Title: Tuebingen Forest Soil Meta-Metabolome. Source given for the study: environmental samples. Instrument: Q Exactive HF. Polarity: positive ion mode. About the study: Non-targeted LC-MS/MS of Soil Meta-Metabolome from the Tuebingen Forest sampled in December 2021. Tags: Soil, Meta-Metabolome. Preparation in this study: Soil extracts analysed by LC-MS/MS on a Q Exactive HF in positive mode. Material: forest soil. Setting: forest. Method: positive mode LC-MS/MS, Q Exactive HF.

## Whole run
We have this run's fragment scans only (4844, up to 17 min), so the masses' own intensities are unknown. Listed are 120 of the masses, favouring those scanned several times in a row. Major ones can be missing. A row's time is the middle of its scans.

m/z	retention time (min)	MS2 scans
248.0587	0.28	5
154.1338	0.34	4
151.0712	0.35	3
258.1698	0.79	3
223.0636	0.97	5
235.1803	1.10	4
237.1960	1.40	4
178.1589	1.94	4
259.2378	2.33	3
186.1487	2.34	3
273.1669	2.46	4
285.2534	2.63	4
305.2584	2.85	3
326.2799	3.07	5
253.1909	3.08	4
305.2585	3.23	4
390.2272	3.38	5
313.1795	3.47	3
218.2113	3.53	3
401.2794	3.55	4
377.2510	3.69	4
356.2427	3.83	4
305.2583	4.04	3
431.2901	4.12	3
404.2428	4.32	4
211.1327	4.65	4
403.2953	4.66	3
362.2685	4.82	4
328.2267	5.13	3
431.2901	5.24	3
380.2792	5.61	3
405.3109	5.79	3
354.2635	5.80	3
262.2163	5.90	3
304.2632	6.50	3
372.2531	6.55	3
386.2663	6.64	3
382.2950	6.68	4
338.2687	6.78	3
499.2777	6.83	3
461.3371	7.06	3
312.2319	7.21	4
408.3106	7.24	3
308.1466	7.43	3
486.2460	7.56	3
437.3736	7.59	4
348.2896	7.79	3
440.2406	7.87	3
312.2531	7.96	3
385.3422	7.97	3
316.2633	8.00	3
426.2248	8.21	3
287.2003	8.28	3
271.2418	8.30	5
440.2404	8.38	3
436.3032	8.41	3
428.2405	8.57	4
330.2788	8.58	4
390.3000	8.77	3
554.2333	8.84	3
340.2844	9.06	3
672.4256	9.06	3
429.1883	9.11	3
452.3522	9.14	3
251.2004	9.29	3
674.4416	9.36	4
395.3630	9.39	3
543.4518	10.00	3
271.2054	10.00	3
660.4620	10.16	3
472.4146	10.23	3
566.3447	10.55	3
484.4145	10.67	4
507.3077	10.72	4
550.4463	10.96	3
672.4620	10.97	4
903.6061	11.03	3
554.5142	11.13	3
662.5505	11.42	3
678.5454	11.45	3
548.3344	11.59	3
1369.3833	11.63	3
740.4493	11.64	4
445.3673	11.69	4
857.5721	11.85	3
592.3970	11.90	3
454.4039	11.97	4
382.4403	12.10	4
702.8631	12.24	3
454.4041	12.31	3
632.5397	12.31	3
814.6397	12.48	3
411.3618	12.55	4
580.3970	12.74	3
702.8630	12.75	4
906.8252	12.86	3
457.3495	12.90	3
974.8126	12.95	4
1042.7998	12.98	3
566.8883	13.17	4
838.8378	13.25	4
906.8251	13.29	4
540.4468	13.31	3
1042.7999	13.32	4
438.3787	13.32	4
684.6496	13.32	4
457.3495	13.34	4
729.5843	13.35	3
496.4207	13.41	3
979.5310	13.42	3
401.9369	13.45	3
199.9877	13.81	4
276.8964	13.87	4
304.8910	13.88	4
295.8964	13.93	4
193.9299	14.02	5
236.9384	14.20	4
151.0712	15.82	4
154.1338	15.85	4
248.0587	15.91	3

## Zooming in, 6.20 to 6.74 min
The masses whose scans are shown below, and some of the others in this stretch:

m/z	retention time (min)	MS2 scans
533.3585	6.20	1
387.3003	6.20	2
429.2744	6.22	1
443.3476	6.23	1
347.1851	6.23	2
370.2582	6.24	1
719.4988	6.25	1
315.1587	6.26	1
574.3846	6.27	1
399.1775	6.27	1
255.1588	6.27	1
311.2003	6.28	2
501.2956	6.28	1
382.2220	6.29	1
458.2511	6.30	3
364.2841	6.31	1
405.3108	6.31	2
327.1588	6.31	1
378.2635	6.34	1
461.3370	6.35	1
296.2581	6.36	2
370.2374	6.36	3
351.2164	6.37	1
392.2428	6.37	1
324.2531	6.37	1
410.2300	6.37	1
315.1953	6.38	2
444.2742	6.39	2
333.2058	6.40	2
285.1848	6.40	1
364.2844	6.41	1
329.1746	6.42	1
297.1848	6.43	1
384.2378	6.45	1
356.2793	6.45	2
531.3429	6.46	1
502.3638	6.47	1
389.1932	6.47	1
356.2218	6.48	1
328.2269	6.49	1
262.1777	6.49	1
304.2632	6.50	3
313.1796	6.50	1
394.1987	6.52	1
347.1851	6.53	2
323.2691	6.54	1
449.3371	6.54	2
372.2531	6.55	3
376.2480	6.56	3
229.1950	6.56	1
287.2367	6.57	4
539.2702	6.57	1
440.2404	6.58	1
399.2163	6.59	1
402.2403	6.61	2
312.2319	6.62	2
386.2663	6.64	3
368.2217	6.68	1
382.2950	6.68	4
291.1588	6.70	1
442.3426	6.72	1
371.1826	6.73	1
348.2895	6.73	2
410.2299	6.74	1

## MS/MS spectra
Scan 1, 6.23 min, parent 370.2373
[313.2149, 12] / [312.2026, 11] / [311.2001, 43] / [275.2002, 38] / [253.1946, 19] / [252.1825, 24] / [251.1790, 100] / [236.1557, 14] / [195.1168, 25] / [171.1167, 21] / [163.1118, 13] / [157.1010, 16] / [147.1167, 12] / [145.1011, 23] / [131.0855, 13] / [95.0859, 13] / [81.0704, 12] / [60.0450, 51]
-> Best ion formula, uncertain: C23H32NO3+. (p = 0.61).
Peaks:
- 60.0450 C2H6NO+
- 81.0704 C6H9+
- 95.0859 C7H11+
- 157.1010 C12H13+
- 163.1118 C11H15O+
- 171.1167 C13H15+ (C10H17NO3 lost)
- 195.1168 C15H15+ (C8H17NO3 lost)
- 236.1557 C18H20+•
- 251.1790 C19H23+ (C4H9NO3 lost)
- 253.1946 C19H25+ (C4H7NO3 lost)
- 275.2002 C18H27O2+ (C5H5NO lost)
- 311.2001 C21H27O2+ (C2H5NO lost)

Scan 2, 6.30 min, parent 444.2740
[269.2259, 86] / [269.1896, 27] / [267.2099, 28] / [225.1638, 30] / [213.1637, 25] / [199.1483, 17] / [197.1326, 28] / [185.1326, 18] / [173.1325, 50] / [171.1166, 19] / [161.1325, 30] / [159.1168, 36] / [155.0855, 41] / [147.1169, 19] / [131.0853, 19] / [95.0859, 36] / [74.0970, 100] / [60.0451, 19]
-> Best ion formula, uncertain: C26H38NO5+. (p = 0.84).
Peaks:
- 60.0451 C2H6NO+
- 74.0970 C4H12N+
- 95.0859 C7H11+
- 155.0855 C12H11+
- 161.1325 C12H17+
- 171.1166 C13H15+
- 185.1326 C14H17+
- 197.1326 C15H17+
- 199.1483 C15H19+
- 213.1637 C16H21+
- 225.1638 C17H21+
- 267.2099 C20H27+ (C6H11NO5 lost)
- 269.1896 C19H25O+ (C7H13NO4 lost)
- 269.2259 C20H29+ (C6H9NO5 lost)

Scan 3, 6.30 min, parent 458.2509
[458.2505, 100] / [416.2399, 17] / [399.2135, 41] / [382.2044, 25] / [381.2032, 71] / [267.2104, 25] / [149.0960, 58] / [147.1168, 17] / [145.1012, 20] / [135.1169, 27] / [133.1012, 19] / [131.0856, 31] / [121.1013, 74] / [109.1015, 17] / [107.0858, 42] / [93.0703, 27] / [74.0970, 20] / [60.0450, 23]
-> Best ion formula, uncertain: C24H37NNaO6+. This ion alone may not settle the call. (p = 0.58).
Peaks:
- 60.0450 C2H6NO+
- 74.0970 C4H12N+
- 93.0703 C7H9+
- 107.0858 C8H11+
- 109.1015 C8H13+
- 149.0960 C10H13O+
- 267.2104 C20H27+ (C4H10NNaO6 lost)
- 381.2032 C22H30NaO4+ (C2H7NO2 lost)
- 399.2135 C22H32NaO5+ (C2H5NO lost)
- 416.2399 C22H35NNaO5+ (C2H2O lost)
- 458.2505 C24H37NNaO6+ (precursor)

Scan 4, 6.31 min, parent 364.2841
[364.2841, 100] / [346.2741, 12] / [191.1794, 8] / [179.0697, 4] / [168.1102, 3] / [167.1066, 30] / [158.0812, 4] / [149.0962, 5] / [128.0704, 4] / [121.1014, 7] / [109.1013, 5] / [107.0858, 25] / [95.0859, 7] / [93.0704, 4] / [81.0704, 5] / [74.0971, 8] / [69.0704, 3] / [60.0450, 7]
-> Composition C22H38NO3+; not identified further. (p = 1.00).
Peaks:
- 60.0450 C2H6NO+
- 69.0704 C5H9+
- 74.0971 C4H12N+
- 81.0704 C6H9+
- 93.0704 C7H9+
- 95.0859 C7H11+
- 107.0858 C8H11+
- 109.1013 C8H13+
- 128.0704 C6H10NO2+
- 149.0962 C10H13O+
- 158.0812 C7H12NO3+
- 167.1066 C10H15O2+ (C12H23NO lost)
- 179.0697 C10H11O3+ (C12H27N lost)
- 191.1794 C14H23+ (C8H15NO3 lost)
- 346.2741 C22H36NO2+ (H2O lost)
- 364.2841 C22H38NO3+ (precursor)

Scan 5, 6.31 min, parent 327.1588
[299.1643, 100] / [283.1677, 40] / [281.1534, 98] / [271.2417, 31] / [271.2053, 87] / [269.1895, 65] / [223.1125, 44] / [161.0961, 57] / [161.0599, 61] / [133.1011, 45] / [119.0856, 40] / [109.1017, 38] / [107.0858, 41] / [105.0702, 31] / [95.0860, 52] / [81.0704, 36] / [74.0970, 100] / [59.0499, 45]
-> Composition C20H23O4+; not identified further. (p = 0.98).
Peaks:
- 59.0499 C3H7O+
- 81.0704 C6H9+
- 95.0860 C7H11+
- 105.0702 C8H9+
- 107.0858 C8H11+
- 109.1017 C8H13+
- 119.0856 C9H11+
- 161.0599 C10H9O2+ (C10H14O2 lost)
- 161.0961 C11H13O+ (C9H10O3 lost)
- 223.1125 C16H15O+ (C4H8O3 lost)
- 281.1534 C19H21O2+ (CH2O2 lost)
- 299.1643 C19H23O3+ (CO lost)

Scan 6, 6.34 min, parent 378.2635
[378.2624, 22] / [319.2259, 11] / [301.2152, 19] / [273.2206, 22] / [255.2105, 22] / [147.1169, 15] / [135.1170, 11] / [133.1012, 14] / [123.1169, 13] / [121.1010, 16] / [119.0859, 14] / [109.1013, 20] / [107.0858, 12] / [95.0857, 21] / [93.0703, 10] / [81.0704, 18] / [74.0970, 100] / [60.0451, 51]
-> Composition C22H36NO4+; not identified further. (p = 1.00).
Peaks:
- 60.0451 C2H6NO+
- 74.0970 C4H12N+
- 81.0704 C6H9+
- 93.0703 C7H9+
- 95.0857 C7H11+
- 107.0858 C8H11+
- 109.1013 C8H13+
- 119.0859 C9H11+
- 255.2105 C19H27+ (C3H9NO4 lost)
- 273.2206 C19H29O+ (C3H7NO3 lost)
- 378.2624 C22H36NO4+ (precursor)

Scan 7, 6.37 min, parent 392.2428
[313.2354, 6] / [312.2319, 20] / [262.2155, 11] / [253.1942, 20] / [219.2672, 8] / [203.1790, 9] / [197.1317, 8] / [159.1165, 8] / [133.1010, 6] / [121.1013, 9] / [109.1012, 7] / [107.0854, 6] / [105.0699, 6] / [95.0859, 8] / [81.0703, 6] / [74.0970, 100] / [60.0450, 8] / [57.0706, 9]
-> Composition C22H34NO5+; not identified further. (p = 0.95).
Peaks:
- 57.0706 C4H9+
- 60.0450 C2H6NO+
- 74.0970 C4H12N+
- 81.0703 C6H9+
- 95.0859 C7H11+
- 105.0699 C8H9+
- 107.0854 C8H11+
- 109.1012 C8H13+
- 197.1317 C15H17+ (C7H17NO5 lost)
- 203.1790 C15H23+ (C7H11NO5 lost)
- 253.1942 C19H25+ (C3H9NO5 lost)
- 312.2319 C21H30NO+ (CH4O4 lost)

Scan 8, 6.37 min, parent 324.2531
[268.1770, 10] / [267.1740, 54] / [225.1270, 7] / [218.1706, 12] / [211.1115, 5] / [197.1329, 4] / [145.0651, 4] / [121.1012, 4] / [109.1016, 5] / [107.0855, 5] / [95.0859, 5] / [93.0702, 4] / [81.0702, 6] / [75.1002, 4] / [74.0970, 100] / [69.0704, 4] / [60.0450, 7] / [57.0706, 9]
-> Composition C19H34NO3+; not identified further. (p = 1.00).
Peaks:
- 57.0706 C4H9+
- 81.0702 C6H9+
- 93.0702 C7H9+
- 95.0859 C7H11+
- 107.0855 C8H11+
- 109.1016 C8H13+
- 145.0651 C10H9O+

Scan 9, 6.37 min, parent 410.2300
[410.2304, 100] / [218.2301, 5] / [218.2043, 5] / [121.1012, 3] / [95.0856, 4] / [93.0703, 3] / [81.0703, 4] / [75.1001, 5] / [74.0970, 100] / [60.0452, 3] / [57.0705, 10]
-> Composition C23H33NNaO4+; not identified further. This ion alone may not settle the call. (p = 0.91).
Peaks:
- 57.0705 C4H9+
- 74.0970 C4H12N+
- 410.2304 C23H33NNaO4+ (precursor)

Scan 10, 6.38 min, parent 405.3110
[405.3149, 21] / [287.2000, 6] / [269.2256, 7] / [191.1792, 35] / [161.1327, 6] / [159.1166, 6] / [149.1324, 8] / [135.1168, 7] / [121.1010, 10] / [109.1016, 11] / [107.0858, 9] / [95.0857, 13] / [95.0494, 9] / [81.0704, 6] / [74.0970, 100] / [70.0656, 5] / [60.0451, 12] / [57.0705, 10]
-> Composition C24H41N2O3+; not identified further. This ion alone may not settle the call. (p = 0.96).
Peaks:
- 57.0705 C4H9+
- 60.0451 C2H6NO+
- 70.0656 C4H8N+
- 74.0970 C4H12N+
- 81.0704 C6H9+
- 95.0494 C6H7O+
- 95.0857 C7H11+
- 107.0858 C8H11+
- 109.1016 C8H13+
- 149.1324 C11H17+
- 161.1327 C12H17+
- 191.1792 C14H23+
- 269.2256 C20H29+ (C4H12N2O3 lost)
- 287.2000 C19H27O2+ (C5H14N2O lost)
- 405.3149 C24H41N2O3+ (precursor)

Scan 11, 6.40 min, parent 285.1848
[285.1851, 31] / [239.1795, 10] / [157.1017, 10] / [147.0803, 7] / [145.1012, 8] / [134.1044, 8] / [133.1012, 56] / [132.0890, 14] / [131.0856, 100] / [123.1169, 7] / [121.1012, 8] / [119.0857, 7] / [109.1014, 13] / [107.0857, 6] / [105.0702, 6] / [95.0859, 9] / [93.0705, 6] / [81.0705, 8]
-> Composition C19H25O2+; not identified further. (p = 1.00).
Peaks:
- 81.0705 C6H9+
- 93.0705 C7H9+ (C12H16O2 lost)
- 95.0859 C7H11+ (C12H14O2 lost)
- 105.0702 C8H9+ (C11H16O2 lost)
- 107.0857 C8H11+ (C11H14O2 lost)
- 109.1014 C8H13+ (C11H12O2 lost)
- 119.0857 C9H11+ (C10H14O2 lost)
- 147.0803 C10H11O+ (C9H14O lost)
- 157.1017 C12H13+ (C7H12O2 lost)
- 239.1795 C18H23+ (CH2O2 lost)
- 285.1851 C19H25O2+ (precursor)

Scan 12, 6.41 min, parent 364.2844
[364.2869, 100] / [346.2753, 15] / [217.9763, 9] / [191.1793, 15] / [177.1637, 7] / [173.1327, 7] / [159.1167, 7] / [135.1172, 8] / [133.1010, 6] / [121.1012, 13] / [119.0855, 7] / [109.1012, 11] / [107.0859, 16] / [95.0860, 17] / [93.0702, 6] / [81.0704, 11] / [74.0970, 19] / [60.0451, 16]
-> Composition C22H38NO3+; not identified further. (p = 1.00).
Peaks:
- 60.0451 C2H6NO+
- 74.0970 C4H12N+
- 81.0704 C6H9+
- 93.0702 C7H9+
- 95.0860 C7H11+
- 107.0859 C8H11+
- 109.1012 C8H13+
- 119.0855 C9H11+
- 177.1637 C13H21+ (C9H17NO3 lost)
- 191.1793 C14H23+ (C8H15NO3 lost)
- 364.2869 C22H38NO3+ (precursor)

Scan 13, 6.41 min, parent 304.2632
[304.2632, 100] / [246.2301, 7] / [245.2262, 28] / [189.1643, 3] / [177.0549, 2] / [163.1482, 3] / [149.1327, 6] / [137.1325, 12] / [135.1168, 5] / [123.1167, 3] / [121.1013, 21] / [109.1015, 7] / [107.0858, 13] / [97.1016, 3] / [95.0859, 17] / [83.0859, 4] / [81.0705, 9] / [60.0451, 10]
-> Composition C20H34NO+; not identified further. (p = 0.99).
Peaks:
- 60.0451 C2H6NO+
- 81.0705 C6H9+
- 83.0859 C6H11+
- 95.0859 C7H11+
- 97.1016 C7H13+
- 107.0858 C8H11+ (C12H23NO lost)
- 109.1015 C8H13+ (C12H21NO lost)
- 137.1325 C10H17+ (C10H17NO lost)
- 149.1327 C11H17+ (C9H17NO lost)
- 163.1482 C12H19+ (C8H15NO lost)
- 189.1643 C14H21+ (C6H13NO lost)
- 245.2262 C18H29+ (C2H5NO lost)
- 304.2632 C20H34NO+ (precursor)

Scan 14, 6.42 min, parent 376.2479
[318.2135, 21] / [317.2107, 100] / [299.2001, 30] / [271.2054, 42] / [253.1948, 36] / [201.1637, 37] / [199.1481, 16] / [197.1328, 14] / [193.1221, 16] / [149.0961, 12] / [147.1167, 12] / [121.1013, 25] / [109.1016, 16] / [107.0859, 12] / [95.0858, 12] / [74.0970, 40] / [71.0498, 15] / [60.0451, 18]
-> Composition C22H34NO4+; not identified further. (p = 0.99). Class: Prenol lipids.
Peaks:
- 60.0451 C2H6NO+
- 71.0498 C4H7O+
- 74.0970 C4H12N+
- 95.0858 C7H11+
- 107.0859 C8H11+
- 109.1016 C8H13+
- 149.0961 C10H13O+
- 193.1221 C12H17O2+ (C10H17NO2 lost)
- 197.1328 C15H17+ (C7H17NO4 lost)
- 199.1481 C15H19+ (C7H15NO4 lost)
- 201.1637 C15H21+ (C7H13NO4 lost)
- 253.1948 C19H25+ (C3H9NO4 lost)
- 271.2054 C19H27O+ (C3H7NO3 lost)
- 299.2001 C20H27O2+ (C2H7NO2 lost)
- 317.2107 C20H29O3+ (C2H5NO lost)

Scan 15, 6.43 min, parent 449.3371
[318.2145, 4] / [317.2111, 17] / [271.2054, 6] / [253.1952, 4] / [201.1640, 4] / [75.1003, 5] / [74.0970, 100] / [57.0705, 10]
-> Composition C26H45N2O4+; not identified further. This ion alone may not settle the call. (p = 0.91).
Peaks:
- 57.0705 C4H9+
- 74.0970 C4H12N+
- 201.1640 C15H21+
- 271.2054 C19H27O+ (C7H18N2O3 lost)
- 317.2111 C20H29O3+ (C6H16N2O lost)

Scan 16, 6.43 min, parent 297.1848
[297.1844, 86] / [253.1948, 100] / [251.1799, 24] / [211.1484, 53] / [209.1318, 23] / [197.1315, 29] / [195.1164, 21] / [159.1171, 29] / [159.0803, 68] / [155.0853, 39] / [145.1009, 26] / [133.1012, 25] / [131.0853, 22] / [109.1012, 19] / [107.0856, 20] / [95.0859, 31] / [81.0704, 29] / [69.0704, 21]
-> Composition C20H25O2+; not identified further. (p = 1.00).
Peaks:
- 69.0704 C5H9+
- 81.0704 C6H9+
- 95.0859 C7H11+
- 107.0856 C8H11+ (C12H14O2 lost)
- 109.1012 C8H13+ (C12H12O2 lost)
- 155.0853 C12H11+ (C8H14O2 lost)
- 159.0803 C11H11O+ (C9H14O lost)
- 195.1164 C15H15+ (C5H10O2 lost)
- 209.1318 C16H17+ (C4H8O2 lost)
- 211.1484 C16H19+ (C4H6O2 lost)
- 251.1799 C19H23+ (CH2O2 lost)
- 253.1948 C19H25+ (CO2 lost)
- 297.1844 C20H25O2+ (precursor)

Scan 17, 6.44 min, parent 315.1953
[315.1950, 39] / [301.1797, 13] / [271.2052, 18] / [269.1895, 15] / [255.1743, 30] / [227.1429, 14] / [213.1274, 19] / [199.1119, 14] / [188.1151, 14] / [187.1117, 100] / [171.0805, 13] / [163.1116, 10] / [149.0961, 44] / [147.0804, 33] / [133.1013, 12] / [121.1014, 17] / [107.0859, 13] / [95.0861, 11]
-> Composition C20H27O3+; not identified further. (p = 1.00).
Peaks:
- 95.0861 C7H11+
- 107.0859 C8H11+
- 147.0804 C10H11O+ (C10H16O2 lost)
- 149.0961 C10H13O+ (C10H14O2 lost)
- 163.1116 C11H15O+ (C9H12O2 lost)
- 171.0805 C12H11O+ (C8H16O2 lost)
- 187.1117 C13H15O+ (C7H12O2 lost)
- 199.1119 C14H15O+ (C6H12O2 lost)
- 213.1274 C15H17O+ (C5H10O2 lost)
- 227.1429 C16H19O+ (C4H8O2 lost)
- 255.1743 C18H23O+ (C2H4O2 lost)
- 269.1895 C19H25O+ (CH2O2 lost)
- 271.2052 C19H27O+ (CO2 lost)
- 301.1797 C19H25O3+ (CH2 lost)
- 315.1950 C20H27O3+ (precursor)

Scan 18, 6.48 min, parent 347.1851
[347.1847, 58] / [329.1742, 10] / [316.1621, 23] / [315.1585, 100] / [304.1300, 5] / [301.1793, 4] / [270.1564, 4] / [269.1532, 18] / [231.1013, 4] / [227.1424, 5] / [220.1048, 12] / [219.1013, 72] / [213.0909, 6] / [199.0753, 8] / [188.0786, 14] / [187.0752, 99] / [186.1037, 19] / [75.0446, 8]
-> Ion C20H27O5+, likely [M+H]+ of C20H26O5; structure open. (p = 0.94).
Candidates for C20H26O5 [M+H]+, with the chance of each:
- 0.16 COC(=O)C1(C)CCCC2(C)c3cc(OC)c(C(=O)O)cc3CCC12
- 0.08 COC(=O)c1cc(O)cc2c1CCC1C(C)(C(=O)OC)CCCC21C
- 0.07 COC(=O)c1cc2c(cc1O)C1(C)CCCC(C)(C(=O)OC)C1CC2
- 0.05 COC(=O)c1cc2c(cc1OC)C1CCCC(C)(C(=O)OC)C1CC2
- 0.64 not listed
Peaks:
- 75.0446 C3H7O2+
- 186.1037 C13H14O+•
- 187.0752 C12H11O2+ (C8H16O3 lost)
- 199.0753 C13H11O2+ (C7H16O3 lost)
- 213.0909 C14H13O2+ (C6H14O3 lost)
- 219.1013 C13H15O3+ (C7H12O2 lost)
- 227.1424 C16H19O+ (C4H8O4 lost)
- 231.1013 C14H15O3+ (C6H12O2 lost)
- 269.1532 C18H21O2+ (C2H6O3 lost)
- 301.1793 C19H25O3+ (CH2O2 lost)
- 315.1585 C19H23O4+ (CH4O lost)
- 329.1742 C20H25O4+ (H2O lost)
- 347.1847 C20H27O5+ (precursor)

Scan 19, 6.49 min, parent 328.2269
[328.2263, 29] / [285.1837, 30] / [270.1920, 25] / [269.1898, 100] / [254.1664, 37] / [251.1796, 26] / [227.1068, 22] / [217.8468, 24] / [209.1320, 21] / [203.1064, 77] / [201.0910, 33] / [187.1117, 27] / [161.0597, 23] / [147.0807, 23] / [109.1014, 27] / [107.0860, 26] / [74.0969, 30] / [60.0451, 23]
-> Best ion formula, uncertain: C21H30NO2+. May be an in-source fragment. (p = 0.66).
Peaks:
- 60.0451 C2H6NO+
- 74.0969 C4H12N+
- 107.0860 C8H11+
- 109.1014 C8H13+
- 147.0807 C10H11O+ (C11H19NO lost)
- 161.0597 C10H9O2+ (C11H21N lost)
- 187.1117 C13H15O+ (C8H15NO lost)
- 201.0910 C13H13O2+ (C8H17N lost)
- 203.1064 C13H15O2+ (C8H15N lost)
- 209.1320 C16H17+ (C5H13NO2 lost)
- 227.1068 C15H15O2+ (C6H15N lost)
- 251.1796 C19H23+ (C2H7NO2 lost)
- 254.1664 C18H22O+•
- 269.1898 C19H25O+ (C2H5NO lost)
- 328.2263 C21H30NO2+ (precursor)

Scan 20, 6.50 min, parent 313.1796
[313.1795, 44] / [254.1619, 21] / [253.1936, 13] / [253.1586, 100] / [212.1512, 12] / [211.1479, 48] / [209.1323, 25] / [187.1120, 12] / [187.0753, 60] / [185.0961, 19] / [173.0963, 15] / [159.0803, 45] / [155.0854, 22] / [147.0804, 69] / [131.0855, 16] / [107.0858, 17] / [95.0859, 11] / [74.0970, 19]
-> Composition C20H25O3+; not identified further. (p = 1.00).
Peaks:
- 95.0859 C7H11+
- 107.0858 C8H11+
- 147.0804 C10H11O+ (C10H14O2 lost)
- 155.0854 C12H11+ (C8H14O3 lost)
- 159.0803 C11H11O+ (C9H14O2 lost)
- 173.0963 C12H13O+ (C8H12O2 lost)
- 185.0961 C13H13O+ (C7H12O2 lost)
- 187.0753 C12H11O2+ (C8H14O lost)
- 187.1120 C13H15O+ (C7H10O2 lost)
- 209.1323 C16H17+ (C4H8O3 lost)
- 211.1479 C16H19+ (C4H6O3 lost)
- 253.1586 C18H21O+ (C2H4O2 lost)
- 313.1795 C20H25O3+ (precursor)

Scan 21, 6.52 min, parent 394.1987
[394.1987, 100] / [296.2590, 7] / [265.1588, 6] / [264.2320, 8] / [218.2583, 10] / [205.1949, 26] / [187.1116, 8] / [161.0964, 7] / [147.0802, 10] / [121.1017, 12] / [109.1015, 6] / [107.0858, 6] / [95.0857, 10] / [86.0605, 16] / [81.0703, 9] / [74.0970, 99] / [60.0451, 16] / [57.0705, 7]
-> Small ions: 147.0802 C10H11O+, 109.1015 C8H13+, 107.0858 C8H11+, 95.0857 C7H11+, 86.0605 C4H8NO+, 81.0703 C6H9+.

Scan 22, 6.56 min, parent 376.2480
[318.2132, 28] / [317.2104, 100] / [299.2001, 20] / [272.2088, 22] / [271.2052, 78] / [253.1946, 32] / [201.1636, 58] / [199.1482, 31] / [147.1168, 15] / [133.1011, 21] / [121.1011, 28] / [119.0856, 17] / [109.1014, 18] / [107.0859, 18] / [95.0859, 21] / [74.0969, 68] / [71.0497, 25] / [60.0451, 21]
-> Composition C22H34NO4+; not identified further. (p = 0.99). Class: Prenol lipids.
Peaks:
- 60.0451 C2H6NO+
- 71.0497 C4H7O+
- 74.0969 C4H12N+
- 95.0859 C7H11+
- 107.0859 C8H11+
- 109.1014 C8H13+
- 119.0856 C9H11+
- 199.1482 C15H19+ (C7H15NO4 lost)
- 201.1636 C15H21+ (C7H13NO4 lost)
- 253.1946 C19H25+ (C3H9NO4 lost)
- 271.2052 C19H27O+ (C3H7NO3 lost)
- 299.2001 C20H27O2+ (C2H7NO2 lost)
- 317.2104 C20H29O3+ (C2H5NO lost)

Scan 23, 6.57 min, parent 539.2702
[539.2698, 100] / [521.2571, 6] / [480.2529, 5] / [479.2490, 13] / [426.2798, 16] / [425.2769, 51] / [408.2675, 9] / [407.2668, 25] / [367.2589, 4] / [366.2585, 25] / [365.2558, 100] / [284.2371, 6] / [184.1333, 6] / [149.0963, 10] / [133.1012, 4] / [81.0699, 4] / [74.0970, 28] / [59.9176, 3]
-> Mass differences fit C2H4O2 to 479.2490. Small ions: 149.0963 C10H13O+.

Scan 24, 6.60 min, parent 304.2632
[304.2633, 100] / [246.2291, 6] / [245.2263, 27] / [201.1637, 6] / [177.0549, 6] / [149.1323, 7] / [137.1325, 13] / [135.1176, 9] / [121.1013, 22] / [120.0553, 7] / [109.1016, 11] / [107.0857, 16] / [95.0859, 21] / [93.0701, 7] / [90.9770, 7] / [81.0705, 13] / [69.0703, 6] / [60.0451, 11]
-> Composition C20H34NO+; not identified further. (p = 0.99).
Peaks:
- 60.0451 C2H6NO+
- 69.0703 C5H9+
- 81.0705 C6H9+
- 93.0701 C7H9+
- 95.0859 C7H11+
- 107.0857 C8H11+ (C12H23NO lost)
- 109.1016 C8H13+ (C12H21NO lost)
- 137.1325 C10H17+ (C10H17NO lost)
- 149.1323 C11H17+ (C9H17NO lost)
- 201.1637 C15H21+ (C5H13NO lost)
- 245.2263 C18H29+ (C2H5NO lost)
- 304.2633 C20H34NO+ (precursor)

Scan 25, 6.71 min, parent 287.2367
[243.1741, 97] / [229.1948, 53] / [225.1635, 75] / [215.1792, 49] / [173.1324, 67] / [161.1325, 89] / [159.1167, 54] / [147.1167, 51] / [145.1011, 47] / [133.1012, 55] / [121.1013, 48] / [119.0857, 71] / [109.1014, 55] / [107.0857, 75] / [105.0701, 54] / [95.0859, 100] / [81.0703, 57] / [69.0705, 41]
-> Composition C20H31O+; not identified further. (p = 1.00).
Peaks:
- 69.0705 C5H9+
- 81.0703 C6H9+
- 95.0859 C7H11+ (C13H20O lost)
- 105.0701 C8H9+ (C12H22O lost)
- 107.0857 C8H11+ (C12H20O lost)
- 109.1014 C8H13+ (C12H18O lost)
- 119.0857 C9H11+ (C11H20O lost)
- 161.1325 C12H17+ (C8H14O lost)
- 215.1792 C16H23+ (C4H8O lost)
- 225.1635 C17H21+
- 229.1948 C17H25+ (C3H6O lost)
- 243.1741 C17H23O+ (C3H8 lost)

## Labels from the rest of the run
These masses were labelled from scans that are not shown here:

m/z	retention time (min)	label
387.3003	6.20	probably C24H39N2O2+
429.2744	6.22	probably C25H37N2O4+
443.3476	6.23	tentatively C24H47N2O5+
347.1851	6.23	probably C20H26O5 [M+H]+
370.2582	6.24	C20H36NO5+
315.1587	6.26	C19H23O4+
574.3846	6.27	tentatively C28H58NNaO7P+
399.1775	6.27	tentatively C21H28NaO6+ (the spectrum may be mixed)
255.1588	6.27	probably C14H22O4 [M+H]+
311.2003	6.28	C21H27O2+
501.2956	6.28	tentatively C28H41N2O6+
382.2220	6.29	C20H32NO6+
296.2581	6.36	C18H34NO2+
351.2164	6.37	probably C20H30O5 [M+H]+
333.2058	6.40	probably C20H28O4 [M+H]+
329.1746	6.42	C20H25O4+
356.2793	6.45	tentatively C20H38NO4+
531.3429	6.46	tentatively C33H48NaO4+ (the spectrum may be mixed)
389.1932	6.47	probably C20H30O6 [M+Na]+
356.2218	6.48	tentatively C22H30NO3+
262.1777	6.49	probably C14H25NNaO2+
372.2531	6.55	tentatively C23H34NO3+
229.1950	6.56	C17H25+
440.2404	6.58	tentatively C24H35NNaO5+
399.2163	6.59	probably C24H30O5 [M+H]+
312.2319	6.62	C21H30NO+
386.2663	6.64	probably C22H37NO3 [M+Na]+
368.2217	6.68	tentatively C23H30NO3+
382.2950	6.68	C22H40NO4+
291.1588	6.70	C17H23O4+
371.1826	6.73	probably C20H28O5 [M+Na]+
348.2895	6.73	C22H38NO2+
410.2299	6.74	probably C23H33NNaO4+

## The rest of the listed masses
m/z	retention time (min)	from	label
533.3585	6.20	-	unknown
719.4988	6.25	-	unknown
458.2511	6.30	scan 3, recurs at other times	tentatively C24H37NNaO6+ (perhaps background, or a peak's tail)
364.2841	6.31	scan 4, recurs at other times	C22H38NO3+ (perhaps background, or a peak's tail)
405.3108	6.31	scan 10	probably C24H41N2O3+
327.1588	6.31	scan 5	C20H23O4+
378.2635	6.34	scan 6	C22H36NO4+
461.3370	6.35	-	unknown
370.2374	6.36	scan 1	tentatively C23H32NO3+
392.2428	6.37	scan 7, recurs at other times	C22H34NO5+ (perhaps background, or a peak's tail)
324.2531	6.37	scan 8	C19H34NO3+
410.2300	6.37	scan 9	probably C23H33NNaO4+
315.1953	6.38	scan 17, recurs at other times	C20H27O3+ (perhaps background, or a peak's tail)
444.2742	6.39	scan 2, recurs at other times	tentatively C26H38NO5+ (perhaps background, or a peak's tail)
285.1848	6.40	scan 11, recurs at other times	C19H25O2+ (perhaps background, or a peak's tail)
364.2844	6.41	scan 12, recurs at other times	C22H38NO3+ (perhaps background, or a peak's tail)
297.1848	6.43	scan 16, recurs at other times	C20H25O2+ (perhaps background, or a peak's tail)
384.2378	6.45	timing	probably [M+NH4]+ of the molecule that gives 389.1932 (C20H30O6)
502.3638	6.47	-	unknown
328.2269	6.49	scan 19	tentatively C21H30NO2+
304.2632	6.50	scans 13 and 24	C20H34NO+
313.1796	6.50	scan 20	C20H25O3+
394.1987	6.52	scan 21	unknown
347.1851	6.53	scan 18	probably C20H26O5 [M+H]+
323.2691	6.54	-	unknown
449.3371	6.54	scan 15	probably C26H45N2O4+
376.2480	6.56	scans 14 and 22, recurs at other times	C22H34NO4+ (perhaps background, or a peak's tail)
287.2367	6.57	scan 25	C20H31O+
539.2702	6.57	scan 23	unknown
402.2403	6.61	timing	probably [M+K]+ of the molecule that gives 386.2663 (C22H37NO3)
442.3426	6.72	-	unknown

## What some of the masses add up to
- At 6.47 min, 2 masses probably come from one molecule, C20H30O6: 389.1932 [M+Na]+ and 384.2378 [M+NH4]+.
- At 6.64 min, 2 masses probably come from one molecule, C22H37NO3: 386.2663 [M+Na]+ and 402.2403 [M+K]+.